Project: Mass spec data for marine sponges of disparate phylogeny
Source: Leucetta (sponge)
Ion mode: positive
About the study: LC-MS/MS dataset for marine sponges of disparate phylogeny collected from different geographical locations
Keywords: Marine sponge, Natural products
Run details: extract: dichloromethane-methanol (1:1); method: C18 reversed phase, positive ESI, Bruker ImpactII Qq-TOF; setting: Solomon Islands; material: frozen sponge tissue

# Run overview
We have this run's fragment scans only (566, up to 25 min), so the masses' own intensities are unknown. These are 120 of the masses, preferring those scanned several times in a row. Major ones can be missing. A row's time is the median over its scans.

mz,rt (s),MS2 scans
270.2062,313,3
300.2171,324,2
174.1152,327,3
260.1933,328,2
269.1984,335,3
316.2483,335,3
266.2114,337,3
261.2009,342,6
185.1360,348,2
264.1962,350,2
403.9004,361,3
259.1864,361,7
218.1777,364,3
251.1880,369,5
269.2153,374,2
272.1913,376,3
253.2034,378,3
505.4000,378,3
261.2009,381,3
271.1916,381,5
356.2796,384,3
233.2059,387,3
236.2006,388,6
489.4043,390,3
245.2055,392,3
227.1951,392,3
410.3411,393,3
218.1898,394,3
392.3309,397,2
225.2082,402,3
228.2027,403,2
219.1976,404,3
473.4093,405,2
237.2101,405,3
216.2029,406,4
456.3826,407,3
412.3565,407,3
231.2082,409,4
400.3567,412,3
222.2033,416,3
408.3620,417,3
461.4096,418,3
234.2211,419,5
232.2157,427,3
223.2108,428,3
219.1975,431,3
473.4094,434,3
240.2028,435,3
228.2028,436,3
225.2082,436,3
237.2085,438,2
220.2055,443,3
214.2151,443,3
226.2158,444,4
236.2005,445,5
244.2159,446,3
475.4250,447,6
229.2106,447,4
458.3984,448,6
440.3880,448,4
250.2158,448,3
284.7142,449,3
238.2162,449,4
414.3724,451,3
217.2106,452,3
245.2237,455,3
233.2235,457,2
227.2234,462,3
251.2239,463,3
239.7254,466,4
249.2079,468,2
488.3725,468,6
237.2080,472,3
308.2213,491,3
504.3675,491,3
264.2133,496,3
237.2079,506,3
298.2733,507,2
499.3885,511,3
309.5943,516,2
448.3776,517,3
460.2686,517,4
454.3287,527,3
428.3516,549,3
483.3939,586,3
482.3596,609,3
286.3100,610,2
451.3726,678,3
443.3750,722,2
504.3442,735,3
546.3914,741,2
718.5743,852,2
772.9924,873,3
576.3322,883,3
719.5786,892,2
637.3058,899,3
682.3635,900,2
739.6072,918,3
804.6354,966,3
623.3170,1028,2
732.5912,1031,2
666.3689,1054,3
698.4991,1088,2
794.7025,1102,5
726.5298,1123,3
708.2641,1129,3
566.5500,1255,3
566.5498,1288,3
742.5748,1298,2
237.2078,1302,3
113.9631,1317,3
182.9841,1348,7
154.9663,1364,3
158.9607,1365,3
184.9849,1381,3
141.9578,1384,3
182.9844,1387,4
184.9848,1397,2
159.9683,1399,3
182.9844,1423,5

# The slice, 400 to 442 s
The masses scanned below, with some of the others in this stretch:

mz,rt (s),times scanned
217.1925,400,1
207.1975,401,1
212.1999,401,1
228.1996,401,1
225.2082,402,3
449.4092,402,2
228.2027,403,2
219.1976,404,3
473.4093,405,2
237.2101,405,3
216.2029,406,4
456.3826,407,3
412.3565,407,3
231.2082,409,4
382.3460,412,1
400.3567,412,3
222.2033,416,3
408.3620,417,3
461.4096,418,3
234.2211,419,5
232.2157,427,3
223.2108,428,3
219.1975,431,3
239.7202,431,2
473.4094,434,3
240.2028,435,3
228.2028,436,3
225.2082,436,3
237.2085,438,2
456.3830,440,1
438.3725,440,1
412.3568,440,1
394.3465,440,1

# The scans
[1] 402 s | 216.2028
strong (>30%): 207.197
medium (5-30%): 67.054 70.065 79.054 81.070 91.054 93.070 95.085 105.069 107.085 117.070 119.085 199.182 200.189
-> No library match. No formula scored well.

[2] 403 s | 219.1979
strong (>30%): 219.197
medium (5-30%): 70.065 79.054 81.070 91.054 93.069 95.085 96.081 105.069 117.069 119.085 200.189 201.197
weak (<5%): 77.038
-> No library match. No formula scored well.

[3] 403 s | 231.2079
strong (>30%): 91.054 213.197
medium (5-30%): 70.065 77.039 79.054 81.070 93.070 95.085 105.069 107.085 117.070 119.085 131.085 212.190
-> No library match. Tentative formulas, best first: C12H27N2O2+, score 0.58. Top candidate: [M+H]+ of C12H26N2O2. If C12H27N2O2+: fragments: 213.197 C12H25N2O+, 119.085 C9H11+, 117.070 C9H9+, 107.085 C8H11+, 105.069 C8H9+, 95.085 C7H11+, 93.070 C7H9+, 91.054 C7H7+, 81.070 C6H9+, 79.054 C6H7+, 77.039 C6H5+, 70.065 C4H8N+. Mass differences fit H2O to 213.197.

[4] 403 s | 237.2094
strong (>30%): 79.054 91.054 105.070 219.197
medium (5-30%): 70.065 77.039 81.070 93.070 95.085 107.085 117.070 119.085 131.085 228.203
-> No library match. No formula scored well. Small ions: 70.065 C4H8N+. Often a marker: 70.065 (proline immonium); isomers are possible.

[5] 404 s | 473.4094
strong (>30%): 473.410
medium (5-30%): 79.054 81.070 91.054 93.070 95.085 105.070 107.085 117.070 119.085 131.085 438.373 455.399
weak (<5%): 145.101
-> [M+H]+ of C30H52N2O2; a weak lead is Leucettamol A, CC(N)C(O)CC=CCC=CCC=CCC=CCC=CCC=CCCCCCCC(O)C(C)N or something close to it. Confidence 0.57.
Assigned peaks: 79.054 C6H7+; 81.070 C6H9+; 91.054 C7H7+; 93.070 C7H9+; 95.085 C7H11+; 105.070 C8H9+; 107.085 C8H11+; 117.070 C9H9+; 119.085 C9H11+; 131.085 C10H11+; 145.101 C11H13+; 438.373 C30H48NO+ loss of H2O + NH3; 455.399 C30H51N2O+ loss of H2O; 473.410 C30H53N2O2+ (precursor)

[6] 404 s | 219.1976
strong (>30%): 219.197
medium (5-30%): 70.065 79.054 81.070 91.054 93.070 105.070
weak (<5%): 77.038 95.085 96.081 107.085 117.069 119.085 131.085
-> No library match. No formula scored well.

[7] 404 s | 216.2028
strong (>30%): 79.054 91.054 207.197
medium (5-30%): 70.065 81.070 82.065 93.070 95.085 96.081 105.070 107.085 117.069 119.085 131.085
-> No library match. No formula scored well.

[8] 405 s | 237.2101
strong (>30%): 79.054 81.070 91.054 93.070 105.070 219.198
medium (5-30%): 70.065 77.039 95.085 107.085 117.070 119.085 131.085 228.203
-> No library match. No formula scored well.

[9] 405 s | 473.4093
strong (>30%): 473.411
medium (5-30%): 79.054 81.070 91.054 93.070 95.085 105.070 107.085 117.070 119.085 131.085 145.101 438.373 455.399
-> [M+H]+ of C30H52N2O2; a weak lead is Leucettamol A, CC(N)C(O)CC=CCC=CCC=CCC=CCC=CCC=CCCCCCCC(O)C(C)N or something close to it. Confidence 0.57.
Assigned peaks: 79.054 C6H7+; 81.070 C6H9+; 91.054 C7H7+; 93.070 C7H9+; 95.085 C7H11+; 105.070 C8H9+; 107.085 C8H11+; 117.070 C9H9+; 119.085 C9H11+; 131.085 C10H11+; 145.101 C11H13+; 438.373 C30H48NO+ loss of H2O + NH3; 455.399 C30H51N2O+ loss of H2O; 473.411 C30H53N2O2+ (precursor)

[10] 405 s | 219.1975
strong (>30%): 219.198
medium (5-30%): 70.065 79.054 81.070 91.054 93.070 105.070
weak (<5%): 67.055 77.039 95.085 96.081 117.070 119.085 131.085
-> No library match. No formula scored well.

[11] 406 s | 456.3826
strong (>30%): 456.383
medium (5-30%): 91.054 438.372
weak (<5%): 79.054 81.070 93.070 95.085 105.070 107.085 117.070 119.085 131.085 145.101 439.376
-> Ion C30H50NO2+, likely [M+H]+ of C30H49NO2; structure open. Confidence 0.77.
Assigned peaks: 79.054 C6H7+; 81.070 C6H9+; 91.054 C7H7+; 93.070 C7H9+; 95.085 C7H11+; 105.070 C8H9+; 107.085 C8H11+; 117.070 C9H9+; 119.085 C9H11+; 131.085 C10H11+; 145.101 C11H13+; 438.372 C30H48NO+ loss of H2O; 456.383 C30H50NO2+ (precursor)

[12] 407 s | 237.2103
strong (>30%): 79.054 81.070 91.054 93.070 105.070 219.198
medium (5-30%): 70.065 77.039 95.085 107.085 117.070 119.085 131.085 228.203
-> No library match. No formula scored well.

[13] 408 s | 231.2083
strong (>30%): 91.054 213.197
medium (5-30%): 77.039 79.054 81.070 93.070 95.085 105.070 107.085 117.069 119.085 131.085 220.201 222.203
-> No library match. Tentative formulas, best first: C12H27N2O2+, score 0.45. Mass differences fit H2O to 213.197. Small ions: 95.085 C7H11+, 81.070 C6H9+.

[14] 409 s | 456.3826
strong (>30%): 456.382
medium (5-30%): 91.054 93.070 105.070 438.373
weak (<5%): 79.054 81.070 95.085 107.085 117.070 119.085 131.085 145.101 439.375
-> The ion is C30H50NO2+. Confidence 0.92.
Assigned peaks: 79.054 C6H7+; 81.070 C6H9+; 91.054 C7H7+; 93.070 C7H9+; 95.085 C7H11+; 105.070 C8H9+; 107.085 C8H11+; 117.070 C9H9+; 119.085 C9H11+; 131.085 C10H11+; 145.101 C11H13+; 438.373 C30H48NO+ loss of H2O; 456.382 C30H50NO2+ (precursor)

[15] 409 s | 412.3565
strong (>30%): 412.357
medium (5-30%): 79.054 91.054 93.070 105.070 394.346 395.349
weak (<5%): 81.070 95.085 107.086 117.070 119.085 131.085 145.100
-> Level 4: C28H45NO | [M+H]+.
Assigned peaks: 79.054 C6H7+; 81.070 C6H9+; 91.054 C7H7+; 93.070 C7H9+; 95.085 C7H11+; 105.070 C8H9+; 107.086 C8H11+; 117.070 C9H9+; 119.085 C9H11+; 131.085 C10H11+; 145.100 C11H13+; 394.346 C28H44N+ loss of H2O; 412.357 C28H46NO+ (precursor)

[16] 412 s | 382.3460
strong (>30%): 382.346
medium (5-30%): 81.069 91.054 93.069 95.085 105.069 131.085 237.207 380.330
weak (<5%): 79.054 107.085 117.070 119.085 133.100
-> Ion formula probably C27H44N+. Confidence 0.62.
Chance of each structure for C27H43N [M+H]+: 0.11 CC1CCC2C(C)C3CCC4=C5CCC6CCCCC6(C)C5CC4C3CN2C1 (in silico); 0.89 not listed
Assigned peaks: 79.054 C6H7+; 81.069 C6H9+; 91.054 C7H7+; 93.069 C7H9+; 95.085 C7H11+; 105.069 C8H9+; 107.085 C8H11+; 117.070 C9H9+; 119.085 C9H11+; 131.085 C10H11+; 133.100 C10H13+; 382.346 C27H44N+ (precursor)

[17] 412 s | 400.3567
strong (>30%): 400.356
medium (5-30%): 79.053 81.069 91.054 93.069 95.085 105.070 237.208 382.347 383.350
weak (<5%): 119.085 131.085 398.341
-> Ion C27H46NO+, likely [M+H]+ of C27H45NO; structure open. Confidence 0.82. Likely class: Steroids and steroid derivatives.
Assigned peaks: 79.053 C6H7+; 81.069 C6H9+; 91.054 C7H7+; 93.069 C7H9+; 95.085 C7H11+; 105.070 C8H9+; 119.085 C9H11+; 131.085 C10H11+; 382.347 C27H44N+ loss of H2O; 400.356 C27H46NO+ (precursor)

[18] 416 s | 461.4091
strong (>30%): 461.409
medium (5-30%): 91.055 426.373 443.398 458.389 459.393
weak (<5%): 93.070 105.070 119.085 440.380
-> Ion formula probably C29H53N2O2+. Confidence 0.70.
Assigned peaks: 91.055 C7H7+; 93.070 C7H9+; 105.070 C8H9+; 119.085 C9H11+; 426.373 C29H48NO+ loss of H2O + NH3; 443.398 C29H51N2O+ loss of H2O; 461.409 C29H53N2O2+ (precursor)

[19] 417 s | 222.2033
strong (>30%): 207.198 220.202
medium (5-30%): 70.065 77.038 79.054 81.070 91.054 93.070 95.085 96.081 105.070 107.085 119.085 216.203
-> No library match. No formula scored well.

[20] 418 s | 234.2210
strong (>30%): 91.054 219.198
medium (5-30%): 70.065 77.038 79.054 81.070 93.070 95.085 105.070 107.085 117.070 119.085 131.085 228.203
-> The ion is C16H28N+. Confidence 0.95.
Assigned peaks: 70.065 C4H8N+ loss of C12H20; 77.038 C6H5+ loss of C10H23N; 79.054 C6H7+ loss of C10H21N; 81.070 C6H9+ loss of C10H19N; 91.054 C7H7+ loss of C9H21N; 93.070 C7H9+ loss of C9H19N; 95.085 C7H11+ loss of C9H17N; 105.070 C8H9+ loss of C8H19N; 107.085 C8H11+ loss of C8H17N; 117.070 C9H9+; 119.085 C9H11+ loss of C7H17N

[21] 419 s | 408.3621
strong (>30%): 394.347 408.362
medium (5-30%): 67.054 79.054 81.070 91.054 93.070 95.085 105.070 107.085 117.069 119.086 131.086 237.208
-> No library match. Tentative formulas, best first: C29H46N+, score 0.55. If C29H46N+: fragments: 394.347 C28H44N+, 131.086 C10H11+, 119.086 C9H11+, 117.069 C9H9+, 107.085 C8H11+, 105.070 C8H9+, 95.085 C7H11+, 93.070 C7H9+, 91.054 C7H7+, 81.070 C6H9+, 79.054 C6H7+, 67.054 C5H7+.

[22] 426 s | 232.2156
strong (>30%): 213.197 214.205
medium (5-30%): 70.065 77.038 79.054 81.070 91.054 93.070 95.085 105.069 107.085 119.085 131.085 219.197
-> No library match. No formula scored well. Mass differences fit H2O to 214.205.

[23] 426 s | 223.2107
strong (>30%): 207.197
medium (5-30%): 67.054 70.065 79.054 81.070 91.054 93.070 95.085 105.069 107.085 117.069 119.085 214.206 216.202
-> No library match. No formula scored well.

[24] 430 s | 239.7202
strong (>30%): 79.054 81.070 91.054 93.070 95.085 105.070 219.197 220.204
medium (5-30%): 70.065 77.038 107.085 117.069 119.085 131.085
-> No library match. No formula scored well.

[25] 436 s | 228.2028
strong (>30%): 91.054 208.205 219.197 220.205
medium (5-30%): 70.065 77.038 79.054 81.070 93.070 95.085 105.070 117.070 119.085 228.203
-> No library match. No formula scored well.

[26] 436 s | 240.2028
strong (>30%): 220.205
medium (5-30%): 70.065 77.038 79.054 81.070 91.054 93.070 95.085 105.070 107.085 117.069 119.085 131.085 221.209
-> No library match. No formula scored well.

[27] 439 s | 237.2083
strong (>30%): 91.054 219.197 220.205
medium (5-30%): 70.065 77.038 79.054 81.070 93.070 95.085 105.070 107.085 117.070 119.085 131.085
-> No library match. No formula scored well. Mass differences fit H2O to 219.197. Small ions: 70.065 C4H8N+.

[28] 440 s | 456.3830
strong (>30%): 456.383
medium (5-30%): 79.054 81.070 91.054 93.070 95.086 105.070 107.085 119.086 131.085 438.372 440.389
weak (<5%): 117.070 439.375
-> Ion C30H50NO2+, likely [M+H]+ of C30H49NO2; structure open. Confidence 0.76.
Assigned peaks: 79.054 C6H7+; 81.070 C6H9+; 91.054 C7H7+; 93.070 C7H9+; 95.086 C7H11+; 105.070 C8H9+; 107.085 C8H11+; 117.070 C9H9+; 119.086 C9H11+; 131.085 C10H11+; 438.372 C30H48NO+ loss of H2O; 456.383 C30H50NO2+ (precursor)

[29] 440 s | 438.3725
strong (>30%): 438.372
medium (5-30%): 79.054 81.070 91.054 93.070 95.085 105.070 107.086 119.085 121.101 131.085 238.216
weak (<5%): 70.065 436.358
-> Appears at about the same time as scan 28, and the two masses fit one molecule, C30H49NO2, as [M+H]+ there and [M+H-H2O]+ here. The ion is then C30H48NO+.
Assigned peaks: 70.065 C4H8N+; 79.054 C6H7+; 81.070 C6H9+; 91.054 C7H7+; 93.070 C7H9+; 95.085 C7H11+; 105.070 C8H9+; 107.086 C8H11+; 119.085 C9H11+; 121.101 C9H13+; 131.085 C10H11+; 238.216 C15H28NO+; 438.372 C30H48NO+ (precursor)

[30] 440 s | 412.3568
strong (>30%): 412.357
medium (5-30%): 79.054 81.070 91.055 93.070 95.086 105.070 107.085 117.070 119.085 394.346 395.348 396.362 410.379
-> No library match. No formula scored well. Mass differences fit H2O to 394.346. Small ions: 119.085 C9H11+, 117.070 C9H9+, 105.070 C8H9+, 95.086 C7H11+, 93.070 C7H9+, 91.055 C7H7+, 81.070 C6H9+, 79.054 C6H7+. Often a marker: 91.055 (benzyl or tropylium); isomers are possible.

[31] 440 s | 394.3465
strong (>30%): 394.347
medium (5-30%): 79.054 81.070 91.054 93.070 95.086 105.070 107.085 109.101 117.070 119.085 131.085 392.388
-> Ion formula probably C28H44N+. Confidence 0.59.
Assigned peaks: 79.054 C6H7+; 81.070 C6H9+; 91.054 C7H7+; 93.070 C7H9+; 95.086 C7H11+; 105.070 C8H9+; 107.085 C8H11+; 109.101 C8H13+; 117.070 C9H9+; 119.085 C9H11+; 131.085 C10H11+; 394.347 C28H44N+ (precursor)

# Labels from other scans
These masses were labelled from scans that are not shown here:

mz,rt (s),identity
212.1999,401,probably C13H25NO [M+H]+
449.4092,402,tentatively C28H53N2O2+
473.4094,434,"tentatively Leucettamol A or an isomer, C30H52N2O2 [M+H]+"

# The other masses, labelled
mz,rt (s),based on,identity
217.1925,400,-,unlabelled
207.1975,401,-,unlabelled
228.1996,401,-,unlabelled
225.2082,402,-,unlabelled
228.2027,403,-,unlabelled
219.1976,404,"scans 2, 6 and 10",unlabelled
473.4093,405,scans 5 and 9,"tentatively Leucettamol A or an isomer, C30H52N2O2 [M+H]+"
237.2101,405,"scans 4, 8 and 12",unlabelled
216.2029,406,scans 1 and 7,unlabelled
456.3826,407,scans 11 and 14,probably C30H49NO2 [M+H]+
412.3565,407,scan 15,probably C28H45NO [M+H]+
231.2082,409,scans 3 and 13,unlabelled
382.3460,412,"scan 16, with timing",probably [M+H-H2O]+ of the molecule that gives 400.3567 (C27H45NO)
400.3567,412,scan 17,probably C27H45NO [M+H]+
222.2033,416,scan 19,unlabelled
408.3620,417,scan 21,unlabelled
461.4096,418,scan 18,tentatively C29H53N2O2+
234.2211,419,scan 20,C16H28N+
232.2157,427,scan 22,unlabelled
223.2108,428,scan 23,unlabelled
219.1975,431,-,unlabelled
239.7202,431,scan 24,unlabelled
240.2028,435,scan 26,unlabelled
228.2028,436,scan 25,unlabelled
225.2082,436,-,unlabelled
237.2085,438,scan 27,unlabelled
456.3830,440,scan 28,probably C30H49NO2 [M+H]+
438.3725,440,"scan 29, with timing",probably [M+H-H2O]+ of the molecule that gives 456.3830 (C30H49NO2)
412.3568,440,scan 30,unlabelled
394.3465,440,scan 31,tentatively C28H44N+

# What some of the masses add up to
- At 412 s, 2 masses probably come from one molecule, C27H45NO: 400.3567 [M+H]+ and 382.3460 [M+H-H2O]+.
- At 440 s, 2 masses probably come from one molecule, C30H49NO2: 456.3830 [M+H]+ and 438.3725 [M+H-H2O]+.